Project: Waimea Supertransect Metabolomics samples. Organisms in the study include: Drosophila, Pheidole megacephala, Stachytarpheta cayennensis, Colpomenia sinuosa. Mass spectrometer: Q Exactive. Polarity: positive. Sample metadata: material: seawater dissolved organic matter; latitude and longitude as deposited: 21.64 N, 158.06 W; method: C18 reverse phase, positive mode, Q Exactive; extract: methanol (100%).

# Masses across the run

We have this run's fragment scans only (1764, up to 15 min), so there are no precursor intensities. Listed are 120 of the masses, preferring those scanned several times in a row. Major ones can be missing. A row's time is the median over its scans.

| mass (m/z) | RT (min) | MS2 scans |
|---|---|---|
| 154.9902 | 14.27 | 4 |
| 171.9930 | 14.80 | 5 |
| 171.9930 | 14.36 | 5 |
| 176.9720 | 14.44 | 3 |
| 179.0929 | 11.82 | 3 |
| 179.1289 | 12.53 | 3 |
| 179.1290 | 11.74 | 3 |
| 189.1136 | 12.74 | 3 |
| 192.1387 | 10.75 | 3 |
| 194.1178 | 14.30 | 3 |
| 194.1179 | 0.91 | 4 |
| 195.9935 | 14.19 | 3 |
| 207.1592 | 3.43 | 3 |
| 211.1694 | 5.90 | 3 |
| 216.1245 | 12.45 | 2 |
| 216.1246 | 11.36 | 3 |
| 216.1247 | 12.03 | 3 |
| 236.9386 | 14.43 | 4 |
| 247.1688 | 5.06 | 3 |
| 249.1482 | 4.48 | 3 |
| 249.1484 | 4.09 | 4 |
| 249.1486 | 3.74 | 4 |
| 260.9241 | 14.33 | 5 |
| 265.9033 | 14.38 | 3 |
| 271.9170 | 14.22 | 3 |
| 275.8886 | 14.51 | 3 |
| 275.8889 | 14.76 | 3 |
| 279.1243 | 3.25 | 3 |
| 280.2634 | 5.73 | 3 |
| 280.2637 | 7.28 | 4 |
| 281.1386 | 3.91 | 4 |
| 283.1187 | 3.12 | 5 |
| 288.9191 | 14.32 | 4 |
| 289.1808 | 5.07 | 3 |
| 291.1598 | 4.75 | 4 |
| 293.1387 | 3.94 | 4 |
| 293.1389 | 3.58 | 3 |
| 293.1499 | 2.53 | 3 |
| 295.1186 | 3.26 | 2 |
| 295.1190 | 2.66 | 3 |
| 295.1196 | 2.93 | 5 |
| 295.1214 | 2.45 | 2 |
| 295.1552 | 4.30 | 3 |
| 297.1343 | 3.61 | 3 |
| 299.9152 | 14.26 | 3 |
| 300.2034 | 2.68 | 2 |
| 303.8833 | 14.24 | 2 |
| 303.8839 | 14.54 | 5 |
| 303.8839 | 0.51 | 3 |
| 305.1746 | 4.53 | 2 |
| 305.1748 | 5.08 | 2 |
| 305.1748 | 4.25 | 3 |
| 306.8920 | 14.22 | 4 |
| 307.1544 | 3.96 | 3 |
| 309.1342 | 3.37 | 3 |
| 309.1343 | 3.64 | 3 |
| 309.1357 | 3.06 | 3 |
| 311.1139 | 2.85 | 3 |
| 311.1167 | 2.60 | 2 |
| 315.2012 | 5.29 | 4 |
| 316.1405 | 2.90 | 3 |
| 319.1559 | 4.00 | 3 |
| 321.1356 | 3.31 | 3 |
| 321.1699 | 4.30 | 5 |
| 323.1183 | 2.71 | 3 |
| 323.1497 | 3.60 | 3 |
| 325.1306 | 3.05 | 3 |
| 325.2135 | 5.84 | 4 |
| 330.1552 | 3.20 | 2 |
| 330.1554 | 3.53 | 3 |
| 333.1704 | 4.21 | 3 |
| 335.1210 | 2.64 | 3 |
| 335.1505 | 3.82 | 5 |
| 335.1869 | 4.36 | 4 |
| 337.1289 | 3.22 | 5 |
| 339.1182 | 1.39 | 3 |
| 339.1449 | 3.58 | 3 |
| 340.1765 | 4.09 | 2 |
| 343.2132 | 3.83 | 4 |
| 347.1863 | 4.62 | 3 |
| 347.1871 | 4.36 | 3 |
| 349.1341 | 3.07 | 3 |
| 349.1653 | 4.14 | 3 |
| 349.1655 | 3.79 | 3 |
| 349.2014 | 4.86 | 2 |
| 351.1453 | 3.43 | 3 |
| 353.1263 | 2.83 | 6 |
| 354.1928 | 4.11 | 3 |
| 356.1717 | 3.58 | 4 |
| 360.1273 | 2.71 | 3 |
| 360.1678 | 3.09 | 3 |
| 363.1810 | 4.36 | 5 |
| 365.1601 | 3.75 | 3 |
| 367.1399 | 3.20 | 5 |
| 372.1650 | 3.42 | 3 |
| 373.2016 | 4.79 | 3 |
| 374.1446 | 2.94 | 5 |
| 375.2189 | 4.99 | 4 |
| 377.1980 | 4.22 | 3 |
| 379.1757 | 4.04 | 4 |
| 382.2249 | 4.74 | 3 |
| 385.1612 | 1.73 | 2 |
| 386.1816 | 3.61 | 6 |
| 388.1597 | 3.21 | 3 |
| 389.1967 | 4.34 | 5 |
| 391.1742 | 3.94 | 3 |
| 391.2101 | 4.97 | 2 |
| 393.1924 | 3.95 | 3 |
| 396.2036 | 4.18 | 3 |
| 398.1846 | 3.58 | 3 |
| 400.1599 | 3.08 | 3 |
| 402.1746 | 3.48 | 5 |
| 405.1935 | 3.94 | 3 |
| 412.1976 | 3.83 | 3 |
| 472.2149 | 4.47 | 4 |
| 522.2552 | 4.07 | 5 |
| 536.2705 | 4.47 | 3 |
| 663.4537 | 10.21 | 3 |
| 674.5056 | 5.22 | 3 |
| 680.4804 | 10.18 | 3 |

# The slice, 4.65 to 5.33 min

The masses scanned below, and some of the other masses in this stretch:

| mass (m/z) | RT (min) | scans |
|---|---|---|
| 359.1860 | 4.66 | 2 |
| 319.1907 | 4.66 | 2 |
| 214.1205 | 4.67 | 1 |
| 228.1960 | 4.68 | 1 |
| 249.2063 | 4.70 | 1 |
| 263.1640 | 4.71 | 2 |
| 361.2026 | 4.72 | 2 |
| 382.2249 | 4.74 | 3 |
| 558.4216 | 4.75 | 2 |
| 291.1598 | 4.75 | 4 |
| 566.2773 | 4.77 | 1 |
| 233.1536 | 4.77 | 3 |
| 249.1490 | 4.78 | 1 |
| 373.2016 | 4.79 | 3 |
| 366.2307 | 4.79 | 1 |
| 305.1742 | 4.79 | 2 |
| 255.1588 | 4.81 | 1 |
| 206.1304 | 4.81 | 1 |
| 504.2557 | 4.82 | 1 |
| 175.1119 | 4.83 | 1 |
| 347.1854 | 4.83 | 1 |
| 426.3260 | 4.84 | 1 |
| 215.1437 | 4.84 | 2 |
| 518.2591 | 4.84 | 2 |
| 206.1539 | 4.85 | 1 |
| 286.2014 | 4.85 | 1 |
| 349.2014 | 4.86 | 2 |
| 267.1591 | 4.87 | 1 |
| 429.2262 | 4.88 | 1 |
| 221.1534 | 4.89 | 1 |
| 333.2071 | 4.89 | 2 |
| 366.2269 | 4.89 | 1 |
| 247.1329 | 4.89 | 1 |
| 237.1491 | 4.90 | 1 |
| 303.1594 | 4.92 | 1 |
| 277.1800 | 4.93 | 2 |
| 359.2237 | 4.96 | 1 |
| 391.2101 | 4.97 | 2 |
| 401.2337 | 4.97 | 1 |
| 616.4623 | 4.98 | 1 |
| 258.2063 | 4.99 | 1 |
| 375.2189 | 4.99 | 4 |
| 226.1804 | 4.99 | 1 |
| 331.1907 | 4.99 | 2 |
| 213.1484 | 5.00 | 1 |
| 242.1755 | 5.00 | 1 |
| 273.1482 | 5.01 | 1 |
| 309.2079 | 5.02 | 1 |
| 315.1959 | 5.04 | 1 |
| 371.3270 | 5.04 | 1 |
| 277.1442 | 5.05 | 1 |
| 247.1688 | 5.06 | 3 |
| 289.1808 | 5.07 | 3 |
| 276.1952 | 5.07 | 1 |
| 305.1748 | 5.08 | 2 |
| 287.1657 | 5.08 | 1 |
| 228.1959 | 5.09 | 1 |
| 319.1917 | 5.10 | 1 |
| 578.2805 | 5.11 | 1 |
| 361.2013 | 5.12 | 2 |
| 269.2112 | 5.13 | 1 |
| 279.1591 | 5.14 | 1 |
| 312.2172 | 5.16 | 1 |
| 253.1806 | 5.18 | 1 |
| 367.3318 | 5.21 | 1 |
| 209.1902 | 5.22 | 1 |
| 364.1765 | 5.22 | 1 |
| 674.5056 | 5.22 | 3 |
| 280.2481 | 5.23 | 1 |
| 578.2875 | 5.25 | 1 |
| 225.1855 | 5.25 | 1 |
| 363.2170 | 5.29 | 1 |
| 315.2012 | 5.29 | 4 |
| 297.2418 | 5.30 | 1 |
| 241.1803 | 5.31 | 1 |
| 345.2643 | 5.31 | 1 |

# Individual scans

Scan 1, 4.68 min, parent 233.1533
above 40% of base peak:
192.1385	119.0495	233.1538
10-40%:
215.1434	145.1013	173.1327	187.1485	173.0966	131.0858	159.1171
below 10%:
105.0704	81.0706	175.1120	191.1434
The ion is C15H21O2+. Estimated probability 1.00.
Peak formulas, by exact mass: 233.1538 = precursor; 215.1434 = C15H19O+ (loss of H2O); 191.1434 = C13H19O+ (loss of C2H2O); 187.1485 = C14H19+ (loss of CH2O2); 175.1120 = C12H15O+ (loss of C3H6O); 173.1327 = C13H17+ (loss of C2H4O2); 173.0966 = C12H13O+ (loss of C3H8O); 159.1171 = C12H15+ (loss of C3H6O2); 145.1013 = C11H13+ (loss of C4H8O2); 131.0858 = C10H11+ (loss of C5H10O2); 119.0495 = C8H7O+ (loss of C7H14O); 105.0704 = C8H9+ (loss of C7H12O2); 81.0706 = C6H9+ (loss of C9H12O2)

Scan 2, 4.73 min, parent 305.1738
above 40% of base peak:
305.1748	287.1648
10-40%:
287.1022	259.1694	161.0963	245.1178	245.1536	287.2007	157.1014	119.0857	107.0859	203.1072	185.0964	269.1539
The ion is C18H25O4+. Estimated probability 1.00.
Peak formulas, by exact mass: 305.1748 = precursor; 287.1648 = C18H23O3+ (loss of H2O); 269.1539 = C18H21O2+ (loss of 2 H2O); 259.1694 = C17H23O2+ (loss of CH2O2); 245.1536 = C16H21O2+ (loss of C2H4O2); 245.1178 = C15H17O3+ (loss of C3H8O); 203.1072 = C13H15O2+ (loss of C5H10O2); 185.0964 = C13H13O+ (loss of C5H12O3); 161.0963 = C11H13O+ (loss of C7H12O3); 157.1014 = C12H13+ (loss of C6H12O4); 119.0857 = C9H11+ (loss of C9H14O4); 107.0859 = C8H11+ (loss of C10H14O4)

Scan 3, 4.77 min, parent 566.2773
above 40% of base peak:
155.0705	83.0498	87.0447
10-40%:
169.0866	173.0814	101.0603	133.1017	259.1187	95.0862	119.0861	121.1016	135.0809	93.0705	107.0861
Ion C25H44NO13+, likely [M+NH4]+ of C25H40O13; structure open. Estimated probability 0.95. Class: Carboxylic acids and derivatives.
Peak formulas, by exact mass: 259.1187 = C12H19O6+; 173.0814 = C8H13O4+; 169.0866 = C9H13O3+; 155.0705 = C8H11O3+; 135.0809 = C9H11O+; 133.1017 = C10H13+; 121.1016 = C9H13+; 119.0861 = C9H11+; 107.0861 = C8H11+; 101.0603 = C5H9O2+; 95.0862 = C7H11+; 93.0705 = C7H9+; 87.0447 = C4H7O2+; 83.0498 = C5H7O+

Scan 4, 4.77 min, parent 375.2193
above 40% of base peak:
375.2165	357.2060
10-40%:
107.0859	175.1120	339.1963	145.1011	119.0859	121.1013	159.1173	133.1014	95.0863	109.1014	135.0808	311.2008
Ion formula probably C22H31O5+. This scan alone may not settle the call. Estimated probability 0.78.
Peak formulas, by exact mass: 375.2165 = precursor; 357.2060 = C22H29O4+ (loss of H2O); 339.1963 = C22H27O3+ (loss of 2 H2O); 311.2008 = C21H27O2+ (loss of CH2O2 + H2O); 175.1120 = C12H15O+; 159.1173 = C12H15+; 145.1011 = C11H13+; 135.0808 = C9H11O+; 133.1014 = C10H13+; 121.1013 = C9H13+; 119.0859 = C9H11+; 109.1014 = C8H13+; 107.0859 = C8H11+; 95.0863 = C7H11+

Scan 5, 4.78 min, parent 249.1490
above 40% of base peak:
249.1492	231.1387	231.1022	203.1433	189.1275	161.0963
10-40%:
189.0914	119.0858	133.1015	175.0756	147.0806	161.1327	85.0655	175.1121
Ion C15H21O3+, likely [M+H]+ of C15H20O3; structure open. Estimated probability 0.80. Class: Prenol lipids.
Peak formulas, by exact mass: 249.1492 = precursor; 231.1387 = C15H19O2+ (loss of H2O); 203.1433 = C14H19O+ (loss of CH2O2); 189.1275 = C13H17O+ (loss of C2H4O2); 189.0914 = C12H13O2+ (loss of C3H8O); 175.1121 = C12H15O+ (loss of C3H6O2); 175.0756 = C11H11O2+ (loss of C4H10O); 161.1327 = C12H17+ (loss of C3H4O3); 161.0963 = C11H13O+ (loss of C4H8O2); 147.0806 = C10H11O+ (loss of C5H10O2); 133.1015 = C10H13+ (loss of C5H8O3); 119.0858 = C9H11+ (loss of C6H10O3); 85.0655 = C5H9O+ (loss of C10H12O2)

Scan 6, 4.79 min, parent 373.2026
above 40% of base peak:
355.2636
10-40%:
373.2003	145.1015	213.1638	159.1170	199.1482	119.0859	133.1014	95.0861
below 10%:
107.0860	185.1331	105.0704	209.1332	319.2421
Ion formula probably C22H29O5+. This scan alone may not settle the call.

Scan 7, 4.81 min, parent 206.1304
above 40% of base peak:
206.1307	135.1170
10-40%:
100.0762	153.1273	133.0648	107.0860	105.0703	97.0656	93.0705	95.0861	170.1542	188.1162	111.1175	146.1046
Ion formula probably C10H21ClNO+.

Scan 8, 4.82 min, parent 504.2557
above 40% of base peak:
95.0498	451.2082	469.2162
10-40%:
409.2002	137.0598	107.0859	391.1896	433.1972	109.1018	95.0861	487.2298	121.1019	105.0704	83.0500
Losses from the precursor: NH3 to 487.2298. By mass alone: 121.1019 C9H13+, 109.1018 C8H13+, 107.0859 C8H11+, 105.0704 C8H9+, 95.0861 C7H11+, 95.0498 C6H7O+, 83.0500 C5H7O+. Ranked ion formulas (unconfirmed): C26H38N3O5S+, score 0.09. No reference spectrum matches.

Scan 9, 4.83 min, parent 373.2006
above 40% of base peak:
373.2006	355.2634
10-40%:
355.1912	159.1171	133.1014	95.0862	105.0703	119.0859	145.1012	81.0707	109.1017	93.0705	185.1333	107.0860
The ion is C22H29O5+. This scan alone may not settle the call. Estimated probability 0.97.
Peak formulas, by exact mass: 373.2006 = precursor; 355.1912 = C22H27O4+ (loss of H2O); 185.1333 = C14H17+ (loss of C8H12O5); 159.1171 = C12H15+; 145.1012 = C11H13+; 133.1014 = C10H13+; 119.0859 = C9H11+; 109.1017 = C8H13+; 107.0860 = C8H11+; 105.0703 = C8H9+; 95.0862 = C7H11+; 93.0705 = C7H9+; 81.0707 = C6H9+

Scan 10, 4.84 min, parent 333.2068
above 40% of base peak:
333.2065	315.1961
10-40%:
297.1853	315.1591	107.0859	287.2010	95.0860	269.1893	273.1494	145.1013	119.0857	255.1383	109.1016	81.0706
Ion C20H29O4+, likely [M+H]+ of C20H28O4; structure open. Estimated probability 0.87.
Peak formulas, by exact mass: 333.2065 = precursor; 315.1961 = C20H27O3+ (loss of H2O); 297.1853 = C20H25O2+ (loss of 2 H2O); 287.2010 = C19H27O2+ (loss of CH2O2); 273.1494 = C17H21O3+ (loss of C3H8O); 255.1383 = C17H19O2+; 145.1013 = C11H13+ (loss of C9H16O4); 119.0857 = C9H11+; 109.1016 = C8H13+; 107.0859 = C8H11+; 95.0860 = C7H11+; 81.0706 = C6H9+

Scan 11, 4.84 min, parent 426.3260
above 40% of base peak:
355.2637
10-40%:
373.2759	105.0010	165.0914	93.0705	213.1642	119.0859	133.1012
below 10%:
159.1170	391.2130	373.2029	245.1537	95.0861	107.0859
By mass alone: 159.1170 C12H15+, 133.1012 C10H13+, 119.0859 C9H11+, 107.0859 C8H11+, 95.0861 C7H11+, 93.0705 C7H9+. No formula scored well. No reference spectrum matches.

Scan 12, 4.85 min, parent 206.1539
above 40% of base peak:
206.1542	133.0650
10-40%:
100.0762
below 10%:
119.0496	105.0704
Ion C13H20NO+, likely [M+H]+ of C13H19NO; structure open. Estimated probability 0.99. Class: Benzene and substituted derivatives.
Peak formulas, by exact mass: 206.1542 = precursor; 133.0650 = C9H9O+ (loss of C4H11N); 119.0496 = C8H7O+ (loss of C5H13N); 105.0704 = C8H9+ (loss of C5H11NO); 100.0762 = C5H10NO+ (loss of C8H10)

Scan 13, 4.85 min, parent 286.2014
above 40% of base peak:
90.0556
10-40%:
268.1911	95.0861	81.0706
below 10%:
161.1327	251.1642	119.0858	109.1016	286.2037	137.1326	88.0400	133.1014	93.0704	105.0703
The ion is C15H28NO4+. Estimated probability 1.00. Class: Carboxylic acids and derivatives.
Peak formulas, by exact mass: 286.2037 = precursor; 268.1911 = C15H26NO3+ (loss of H2O); 251.1642 = C15H23O3+ (loss of H2O + NH3); 161.1327 = C12H17+; 119.0858 = C9H11+; 109.1016 = C8H13+ (loss of C7H15NO4); 95.0861 = C7H11+ (loss of C8H17NO4); 90.0556 = C3H8NO2+ (loss of C12H20O2); 81.0706 = C6H9+

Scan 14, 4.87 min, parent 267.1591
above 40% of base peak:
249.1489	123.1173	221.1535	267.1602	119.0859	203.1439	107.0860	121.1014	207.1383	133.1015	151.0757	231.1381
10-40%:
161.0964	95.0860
The ion is C15H23O4+. Estimated probability 1.00.
Candidates, with the chance of each: Dihydroartemisinin, CC1CCC2C(C)C(O)OC3OC4(C)CCC1C32OO4 as [M+H-H2O]+ 0.16; CC1=COC2OC3(C)CCC4C(C)CCC1C24OO3 as [M+H]+ 0.07; Deoxyartemisinin, CC1CCC2C(C)C(=O)OC3OC4(C)CCC1C32O4 as [M+H]+ 0.06; CC1=COC2OC3(C)OC24C1CCC(C)C4CC3O as [M+H]+ 0.05; other 0.66
Peak formulas, by exact mass: 267.1602 = precursor; 249.1489 = C15H21O3+ (loss of H2O); 231.1381 = C15H19O2+ (loss of 2 H2O); 221.1535 = C14H21O2+ (loss of CH2O2); 207.1383 = C13H19O2+ (loss of C2H4O2); 203.1439 = C14H19O+ (loss of CH2O2 + H2O); 161.0964 = C11H13O+ (loss of C4H10O3); 151.0757 = C9H11O2+ (loss of C6H12O2); 133.1015 = C10H13+ (loss of C5H10O4); 123.1173 = C9H15+ (loss of C6H8O4); 121.1014 = C9H13+ (loss of C6H10O4); 119.0859 = C9H11+ (loss of C6H12O4); 107.0860 = C8H11+ (loss of C7H12O4); 95.0860 = C7H11+ (loss of C8H12O4)

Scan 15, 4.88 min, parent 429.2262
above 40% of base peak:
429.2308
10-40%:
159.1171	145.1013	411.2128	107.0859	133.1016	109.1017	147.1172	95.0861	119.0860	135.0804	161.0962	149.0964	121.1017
Ion formula probably C25H33O6+. Estimated probability 0.84.
Peak formulas, by exact mass: 429.2308 = precursor; 161.0962 = C11H13O+; 159.1171 = C12H15+; 149.0964 = C10H13O+; 147.1172 = C11H15+; 145.1013 = C11H13+; 135.0804 = C9H11O+; 133.1016 = C10H13+; 121.1017 = C9H13+; 119.0860 = C9H11+; 109.1017 = C8H13+; 107.0859 = C8H11+; 95.0861 = C7H11+

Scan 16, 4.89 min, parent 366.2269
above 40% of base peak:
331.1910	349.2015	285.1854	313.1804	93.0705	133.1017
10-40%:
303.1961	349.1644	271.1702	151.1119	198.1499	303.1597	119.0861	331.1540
The ion is C20H32NO5+. Estimated probability 1.00.
Peak formulas, by exact mass: 349.2015 = C20H29O5+ (loss of NH3); 331.1910 = C20H27O4+ (loss of H2O + NH3); 313.1804 = C20H25O3+ (loss of 2 H2O + NH3); 303.1961 = C19H27O3+ (loss of CH5NO2); 303.1597 = C18H23O4+; 285.1854 = C19H25O2+; 271.1702 = C18H23O2+; 198.1499 = C11H20NO2+ (loss of C9H12O3); 151.1119 = C10H15O+; 133.1017 = C10H13+; 119.0861 = C9H11+; 93.0705 = C7H9+

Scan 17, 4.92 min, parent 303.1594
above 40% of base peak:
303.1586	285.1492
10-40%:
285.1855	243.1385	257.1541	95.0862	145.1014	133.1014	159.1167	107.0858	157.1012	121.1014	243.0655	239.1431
The ion is C18H23O4+. Estimated probability 1.00.
Peak formulas, by exact mass: 303.1586 = precursor; 285.1492 = C18H21O3+ (loss of H2O); 257.1541 = C17H21O2+ (loss of CH2O2); 243.1385 = C16H19O2+ (loss of C2H4O2); 239.1431 = C17H19O+ (loss of CH2O2 + H2O); 159.1167 = C12H15+ (loss of C6H8O4); 157.1012 = C12H13+ (loss of C6H10O4); 145.1014 = C11H13+ (loss of C7H10O4); 133.1014 = C10H13+ (loss of C8H10O4); 121.1014 = C9H13+ (loss of C9H10O4); 107.0858 = C8H11+ (loss of C10H12O4); 95.0862 = C7H11+

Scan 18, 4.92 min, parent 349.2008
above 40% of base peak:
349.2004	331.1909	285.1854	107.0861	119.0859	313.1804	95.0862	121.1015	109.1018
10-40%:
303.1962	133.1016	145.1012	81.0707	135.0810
The ion is C20H29O5+. Estimated probability 1.00.
Peak formulas, by exact mass: 349.2004 = precursor; 331.1909 = C20H27O4+ (loss of H2O); 313.1804 = C20H25O3+ (loss of 2 H2O); 303.1962 = C19H27O3+ (loss of CH2O2); 285.1854 = C19H25O2+ (loss of CH2O2 + H2O); 145.1012 = C11H13+; 135.0810 = C9H11O+; 133.1016 = C10H13+; 121.1015 = C9H13+; 119.0859 = C9H11+; 109.1018 = C8H13+; 107.0861 = C8H11+; 95.0862 = C7H11+; 81.0707 = C6H9+

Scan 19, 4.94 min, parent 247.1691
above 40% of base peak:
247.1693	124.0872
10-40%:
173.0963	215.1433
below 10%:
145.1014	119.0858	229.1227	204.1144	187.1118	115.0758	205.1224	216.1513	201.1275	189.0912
The ion is C16H23O2+.

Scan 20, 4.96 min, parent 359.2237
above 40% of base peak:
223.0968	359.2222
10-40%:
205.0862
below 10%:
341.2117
The ion is C22H31O4+. Estimated probability 1.00.
Peak formulas, by exact mass: 359.2222 = precursor; 223.0968 = C12H15O4+ (loss of C10H16); 205.0862 = C12H13O3+ (loss of C10H18O)

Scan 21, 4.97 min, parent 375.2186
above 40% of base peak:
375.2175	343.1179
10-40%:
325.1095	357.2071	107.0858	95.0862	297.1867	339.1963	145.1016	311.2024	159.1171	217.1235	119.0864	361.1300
Ion formula probably C22H31O5+. Estimated probability 0.77.
Peak formulas, by exact mass: 375.2175 = precursor; 357.2071 = C22H29O4+ (loss of H2O); 339.1963 = C22H27O3+ (loss of 2 H2O); 311.2024 = C21H27O2+ (loss of CH2O2 + H2O); 297.1867 = C20H25O2+ (loss of C2H6O3); 217.1235 = C14H17O2+ (loss of C8H14O3); 159.1171 = C12H15+; 145.1016 = C11H13+; 119.0864 = C9H11+; 107.0858 = C8H11+; 95.0862 = C7H11+

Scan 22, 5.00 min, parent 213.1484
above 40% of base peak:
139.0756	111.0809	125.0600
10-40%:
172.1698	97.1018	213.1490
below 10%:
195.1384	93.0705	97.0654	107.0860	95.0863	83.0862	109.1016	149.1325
The ion is C12H21O3+. Estimated probability 1.00.
Peak formulas, by exact mass: 213.1490 = precursor; 195.1384 = C12H19O2+ (loss of H2O); 149.1325 = C11H17+ (loss of CH2O2 + H2O); 139.0756 = C8H11O2+ (loss of C4H10O); 125.0600 = C7H9O2+ (loss of C5H12O); 111.0809 = C7H11O+ (loss of C5H10O2); 109.1016 = C8H13+ (loss of C4H8O3); 107.0860 = C8H11+ (loss of C4H10O3); 97.1018 = C7H13+ (loss of C5H8O3); 97.0654 = C6H9O+ (loss of C6H12O2); 95.0863 = C7H11+ (loss of C5H10O3); 93.0705 = C7H9+ (loss of C5H12O3); 83.0862 = C6H11+ (loss of C6H10O3)

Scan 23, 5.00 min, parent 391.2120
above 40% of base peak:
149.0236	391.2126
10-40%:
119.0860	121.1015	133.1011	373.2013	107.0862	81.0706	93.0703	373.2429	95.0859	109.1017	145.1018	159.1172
Ion C22H31O6+, likely [M+H]+ of C22H30O6; structure open. Estimated probability 0.84.
Peak formulas, by exact mass: 391.2126 = precursor; 373.2013 = C22H29O5+ (loss of H2O); 159.1172 = C12H15+; 149.0236 = C8H5O3+; 145.1018 = C11H13+; 133.1011 = C10H13+; 121.1015 = C9H13+; 119.0860 = C9H11+; 109.1017 = C8H13+; 107.0862 = C8H11+; 95.0859 = C7H11+; 93.0703 = C7H9+; 81.0706 = C6H9+

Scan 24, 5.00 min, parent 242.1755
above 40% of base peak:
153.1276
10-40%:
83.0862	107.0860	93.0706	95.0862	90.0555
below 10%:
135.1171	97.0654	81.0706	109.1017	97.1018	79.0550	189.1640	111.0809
Tentatively the lipid FA 10:1 amide of alanine (C13H23NO3, [M+H]+). Estimated probability 0.52.
Peak formulas, by exact mass: 153.1276 = C10H17O+ (loss of C3H7NO2); 135.1171 = C10H15+ (loss of C3H9NO3); 111.0809 = C7H11O+ (loss of C6H13NO2); 109.1017 = C8H13+ (loss of C5H11NO3); 107.0860 = C8H11+ (loss of C5H13NO3); 97.1018 = C7H13+ (loss of C6H11NO3); 97.0654 = C6H9O+ (loss of C7H15NO2); 95.0862 = C7H11+ (loss of C6H13NO3); 93.0706 = C7H9+ (loss of C6H15NO3); 90.0555 = C3H8NO2+ (loss of C10H16O); 83.0862 = C6H11+ (loss of C7H13NO3); 81.0706 = C6H9+ (loss of C7H15NO3); 79.0550 = C6H7+ (loss of C7H17NO3)

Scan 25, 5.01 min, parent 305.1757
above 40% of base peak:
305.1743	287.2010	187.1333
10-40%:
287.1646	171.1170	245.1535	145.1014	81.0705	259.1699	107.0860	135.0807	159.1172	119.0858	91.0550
The ion is C18H25O4+. Estimated probability 1.00.
Peak formulas, by exact mass: 305.1743 = precursor; 287.1646 = C18H23O3+ (loss of H2O); 259.1699 = C17H23O2+ (loss of CH2O2); 245.1535 = C16H21O2+ (loss of C2H4O2); 187.1333 = C10H19O3+ (loss of C8H6O); 171.1170 = C13H15+ (loss of C5H10O4); 159.1172 = C12H15+ (loss of C6H10O4); 145.1014 = C11H13+ (loss of C7H12O4); 135.0807 = C9H11O+ (loss of C9H14O3); 119.0858 = C9H11+ (loss of C9H14O4); 107.0860 = C8H11+ (loss of C10H14O4); 91.0550 = C7H7+; 81.0705 = C6H9+

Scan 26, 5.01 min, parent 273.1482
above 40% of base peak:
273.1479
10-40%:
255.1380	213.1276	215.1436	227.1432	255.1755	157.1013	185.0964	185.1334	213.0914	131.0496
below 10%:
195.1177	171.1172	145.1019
The ion is C17H21O3+. Estimated probability 0.94.
Peak formulas, by exact mass: 273.1479 = precursor; 255.1380 = C17H19O2+ (loss of H2O); 227.1432 = C16H19O+ (loss of CH2O2); 215.1436 = C15H19O+ (loss of C2H2O2); 213.1276 = C15H17O+ (loss of C2H4O2); 213.0914 = C14H13O2+ (loss of C3H8O); 195.1177 = C15H15+ (loss of C2H6O3); 185.1334 = C14H17+ (loss of C3H4O3); 185.0964 = C13H13O+ (loss of C4H8O2); 171.1172 = C13H15+ (loss of C4H6O3); 157.1013 = C12H13+ (loss of C5H8O3); 145.1019 = C11H13+ (loss of C6H8O3); 131.0496 = C9H7O+ (loss of C8H14O2)

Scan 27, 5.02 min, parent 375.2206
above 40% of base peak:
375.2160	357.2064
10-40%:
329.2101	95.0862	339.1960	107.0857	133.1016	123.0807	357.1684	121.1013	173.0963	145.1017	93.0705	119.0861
By mass alone: 145.1017 C11H13+, 133.1016 C10H13+, 121.1013 C9H13+, 119.0861 C9H11+, 107.0857 C8H11+, 95.0862 C7H11+, 93.0705 C7H9+. No formula scored well. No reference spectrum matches.

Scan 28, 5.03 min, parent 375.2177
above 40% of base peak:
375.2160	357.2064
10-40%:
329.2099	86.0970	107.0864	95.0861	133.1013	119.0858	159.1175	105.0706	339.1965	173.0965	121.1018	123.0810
Losses from the precursor: 2 H2O to 339.1965. By mass alone: 159.1175 C12H15+, 133.1013 C10H13+, 121.1018 C9H13+, 119.0858 C9H11+, 107.0864 C8H11+, 105.0706 C8H9+, 95.0861 C7H11+, 86.0970 C5H12N+. Often a marker: 86.0970 (leucine or isoleucine immonium); isomers are possible. No formula scored well. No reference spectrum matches.

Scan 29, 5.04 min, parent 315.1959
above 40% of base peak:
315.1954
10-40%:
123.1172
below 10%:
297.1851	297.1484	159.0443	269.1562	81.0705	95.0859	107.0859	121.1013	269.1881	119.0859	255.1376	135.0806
The ion is C20H27O3+. Estimated probability 1.00.
Peak formulas, by exact mass: 315.1954 = precursor; 297.1851 = C20H25O2+ (loss of H2O); 269.1562 = C18H21O2+ (loss of C2H6O); 255.1376 = C17H19O2+ (loss of C3H8O); 159.0443 = C10H7O2+ (loss of C10H20O); 135.0806 = C9H11O+ (loss of C11H16O2); 123.1172 = C9H15+ (loss of C11H12O3); 121.1013 = C9H13+ (loss of C11H14O3); 119.0859 = C9H11+ (loss of C11H16O3); 107.0859 = C8H11+; 95.0859 = C7H11+; 81.0705 = C6H9+

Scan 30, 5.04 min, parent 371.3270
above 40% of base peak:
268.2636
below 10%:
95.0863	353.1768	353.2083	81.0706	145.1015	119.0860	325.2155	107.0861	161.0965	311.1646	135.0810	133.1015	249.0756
The ion is C21H43N2O3+. Estimated probability 0.99.
Peak formulas, by exact mass: 268.2636 = C17H34NO+ (loss of C4H9NO2); 95.0863 = C7H11+; 81.0706 = C6H9+

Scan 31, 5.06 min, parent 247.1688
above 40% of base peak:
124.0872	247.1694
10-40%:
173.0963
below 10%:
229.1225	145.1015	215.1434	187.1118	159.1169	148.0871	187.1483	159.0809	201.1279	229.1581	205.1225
Ion formula probably C16H23O2+.

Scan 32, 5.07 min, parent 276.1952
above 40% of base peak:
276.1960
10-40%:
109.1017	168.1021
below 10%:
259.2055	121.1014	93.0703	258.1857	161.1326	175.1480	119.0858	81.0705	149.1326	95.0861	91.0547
The ion is C17H26NO2+. Estimated probability 0.90.
Peak formulas, by exact mass: 276.1960 = precursor; 258.1857 = C17H24NO+ (loss of H2O); 175.1480 = C13H19+ (loss of C4H7NO2); 168.1021 = C9H14NO2+ (loss of C8H12); 161.1326 = C12H17+ (loss of C5H9NO2); 149.1326 = C11H17+ (loss of C6H9NO2); 121.1014 = C9H13+ (loss of C8H13NO2); 119.0858 = C9H11+ (loss of C8H15NO2); 109.1017 = C8H13+ (loss of C9H13NO2); 95.0861 = C7H11+ (loss of C10H15NO2); 93.0703 = C7H9+ (loss of C10H17NO2); 91.0547 = C7H7+ (loss of C10H19NO2); 81.0705 = C6H9+ (loss of C11H17NO2)

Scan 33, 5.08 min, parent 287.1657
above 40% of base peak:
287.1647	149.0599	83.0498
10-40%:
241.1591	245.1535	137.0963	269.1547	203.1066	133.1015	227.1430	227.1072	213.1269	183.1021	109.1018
The ion is C18H23O3+. Estimated probability 1.00.
Peak formulas, by exact mass: 287.1647 = precursor; 269.1547 = C18H21O2+ (loss of H2O); 245.1535 = C16H21O2+ (loss of C2H2O); 241.1591 = C17H21O+ (loss of CH2O2); 227.1430 = C16H19O+ (loss of C2H4O2); 227.1072 = C15H15O2+ (loss of C3H8O); 203.1066 = C13H15O2+ (loss of C5H8O); 183.1021 = C10H15O3+ (loss of C8H8); 149.0599 = C9H9O2+ (loss of C9H14O); 137.0963 = C9H13O+ (loss of C9H10O2); 133.1015 = C10H13+ (loss of C8H10O3); 109.1018 = C8H13+ (loss of C10H10O3); 83.0498 = C5H7O+

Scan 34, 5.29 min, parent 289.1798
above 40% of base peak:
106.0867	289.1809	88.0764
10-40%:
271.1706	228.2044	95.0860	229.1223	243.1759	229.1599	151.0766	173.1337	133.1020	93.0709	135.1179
Ion formula probably C18H25O3+. Estimated probability 0.67.
Peak formulas, by exact mass: 289.1809 = precursor; 271.1706 = C18H23O2+ (loss of H2O); 243.1759 = C17H23O+ (loss of CH2O2); 229.1599 = C16H21O+ (loss of C2H4O2); 229.1223 = C15H17O2+ (loss of C3H8O); 173.1337 = C13H17+ (loss of C5H8O3); 151.0766 = C9H11O2+ (loss of C9H14O); 135.1179 = C10H15+ (loss of C8H10O3); 133.1020 = C10H13+ (loss of C8H12O3); 95.0860 = C7H11+ (loss of C11H14O3); 93.0709 = C7H9+ (loss of C11H16O3)

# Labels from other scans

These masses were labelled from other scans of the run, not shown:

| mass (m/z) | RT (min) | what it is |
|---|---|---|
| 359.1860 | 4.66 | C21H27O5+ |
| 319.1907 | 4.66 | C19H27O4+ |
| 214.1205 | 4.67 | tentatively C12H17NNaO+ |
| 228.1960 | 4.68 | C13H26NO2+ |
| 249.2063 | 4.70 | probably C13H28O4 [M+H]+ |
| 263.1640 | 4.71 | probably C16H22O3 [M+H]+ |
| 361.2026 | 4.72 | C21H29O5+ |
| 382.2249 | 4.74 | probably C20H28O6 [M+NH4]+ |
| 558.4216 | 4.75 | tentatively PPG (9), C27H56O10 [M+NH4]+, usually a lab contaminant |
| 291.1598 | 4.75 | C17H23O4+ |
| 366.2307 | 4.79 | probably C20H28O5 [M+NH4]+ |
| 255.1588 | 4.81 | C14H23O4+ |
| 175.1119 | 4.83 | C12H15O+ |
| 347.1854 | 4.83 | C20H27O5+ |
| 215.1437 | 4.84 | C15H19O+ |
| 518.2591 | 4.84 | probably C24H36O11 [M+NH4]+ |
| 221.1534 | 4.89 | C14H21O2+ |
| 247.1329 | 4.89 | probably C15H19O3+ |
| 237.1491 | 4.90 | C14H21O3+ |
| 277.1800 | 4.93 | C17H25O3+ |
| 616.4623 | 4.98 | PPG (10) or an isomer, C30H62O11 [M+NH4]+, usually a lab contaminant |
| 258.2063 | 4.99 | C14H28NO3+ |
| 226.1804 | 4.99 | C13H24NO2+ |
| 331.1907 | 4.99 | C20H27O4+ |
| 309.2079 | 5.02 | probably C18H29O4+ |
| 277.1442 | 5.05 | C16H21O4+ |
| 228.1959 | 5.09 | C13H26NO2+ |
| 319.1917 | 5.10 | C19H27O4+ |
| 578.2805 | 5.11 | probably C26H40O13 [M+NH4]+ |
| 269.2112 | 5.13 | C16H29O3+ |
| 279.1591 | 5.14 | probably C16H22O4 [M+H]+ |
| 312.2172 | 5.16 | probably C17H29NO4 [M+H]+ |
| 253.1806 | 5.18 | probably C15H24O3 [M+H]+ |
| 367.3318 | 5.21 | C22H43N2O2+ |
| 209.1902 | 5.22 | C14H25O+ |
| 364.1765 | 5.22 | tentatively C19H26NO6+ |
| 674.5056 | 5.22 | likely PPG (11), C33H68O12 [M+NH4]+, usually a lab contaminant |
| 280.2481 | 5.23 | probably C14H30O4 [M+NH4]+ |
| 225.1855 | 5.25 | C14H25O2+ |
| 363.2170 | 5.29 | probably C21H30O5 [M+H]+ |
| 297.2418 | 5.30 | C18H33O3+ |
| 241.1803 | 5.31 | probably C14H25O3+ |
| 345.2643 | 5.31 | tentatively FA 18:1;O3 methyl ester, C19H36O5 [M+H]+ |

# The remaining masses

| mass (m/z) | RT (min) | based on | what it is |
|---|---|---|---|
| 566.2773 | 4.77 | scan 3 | probably C25H40O13 [M+NH4]+ |
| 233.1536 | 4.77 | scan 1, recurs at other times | C15H21O2+ (perhaps background, or a peak's tail) |
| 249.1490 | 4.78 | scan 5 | probably C15H20O3 [M+H]+ |
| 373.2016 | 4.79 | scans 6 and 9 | tentatively C22H29O5+ |
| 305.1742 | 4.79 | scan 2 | C18H25O4+ |
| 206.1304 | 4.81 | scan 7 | tentatively C10H21ClNO+ |
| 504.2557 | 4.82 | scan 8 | no label |
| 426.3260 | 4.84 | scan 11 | no label |
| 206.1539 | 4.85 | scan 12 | probably C13H19NO [M+H]+ |
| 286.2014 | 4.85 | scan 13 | C15H28NO4+ |
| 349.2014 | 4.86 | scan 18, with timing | probably [M+H]+ of the molecule that gives 366.2307 (C20H28O5) |
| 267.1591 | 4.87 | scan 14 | C15H23O4+ |
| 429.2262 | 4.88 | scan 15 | tentatively C25H33O6+ |
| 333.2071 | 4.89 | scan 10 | probably C20H28O4 [M+H]+ |
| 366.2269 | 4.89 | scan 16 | C20H32NO5+ |
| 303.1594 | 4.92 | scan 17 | C18H23O4+ |
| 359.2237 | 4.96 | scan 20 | C22H31O4+ |
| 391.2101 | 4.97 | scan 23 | probably C22H30O6 [M+H]+ |
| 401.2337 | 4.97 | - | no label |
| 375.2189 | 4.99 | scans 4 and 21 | tentatively C22H31O5+ |
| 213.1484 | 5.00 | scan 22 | C12H21O3+ |
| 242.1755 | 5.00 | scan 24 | tentatively FA 10:1 amide of alanine, C13H23NO3 [M+H]+ |
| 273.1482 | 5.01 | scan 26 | C17H21O3+ |
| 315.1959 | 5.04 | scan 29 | C20H27O3+ |
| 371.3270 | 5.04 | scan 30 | C21H43N2O3+ |
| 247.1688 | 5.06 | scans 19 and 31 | probably C16H23O2+ |
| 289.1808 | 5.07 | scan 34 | tentatively C18H25O3+ |
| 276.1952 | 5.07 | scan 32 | C17H26NO2+ |
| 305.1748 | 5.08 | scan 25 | C18H25O4+ |
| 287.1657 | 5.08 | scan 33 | C18H23O3+ |
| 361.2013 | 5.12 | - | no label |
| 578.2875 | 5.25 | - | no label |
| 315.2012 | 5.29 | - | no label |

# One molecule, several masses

- At 4.79 min, 2 masses probably come from one molecule, C20H28O5: 366.2307 [M+NH4]+ and 349.2014 [M+H]+.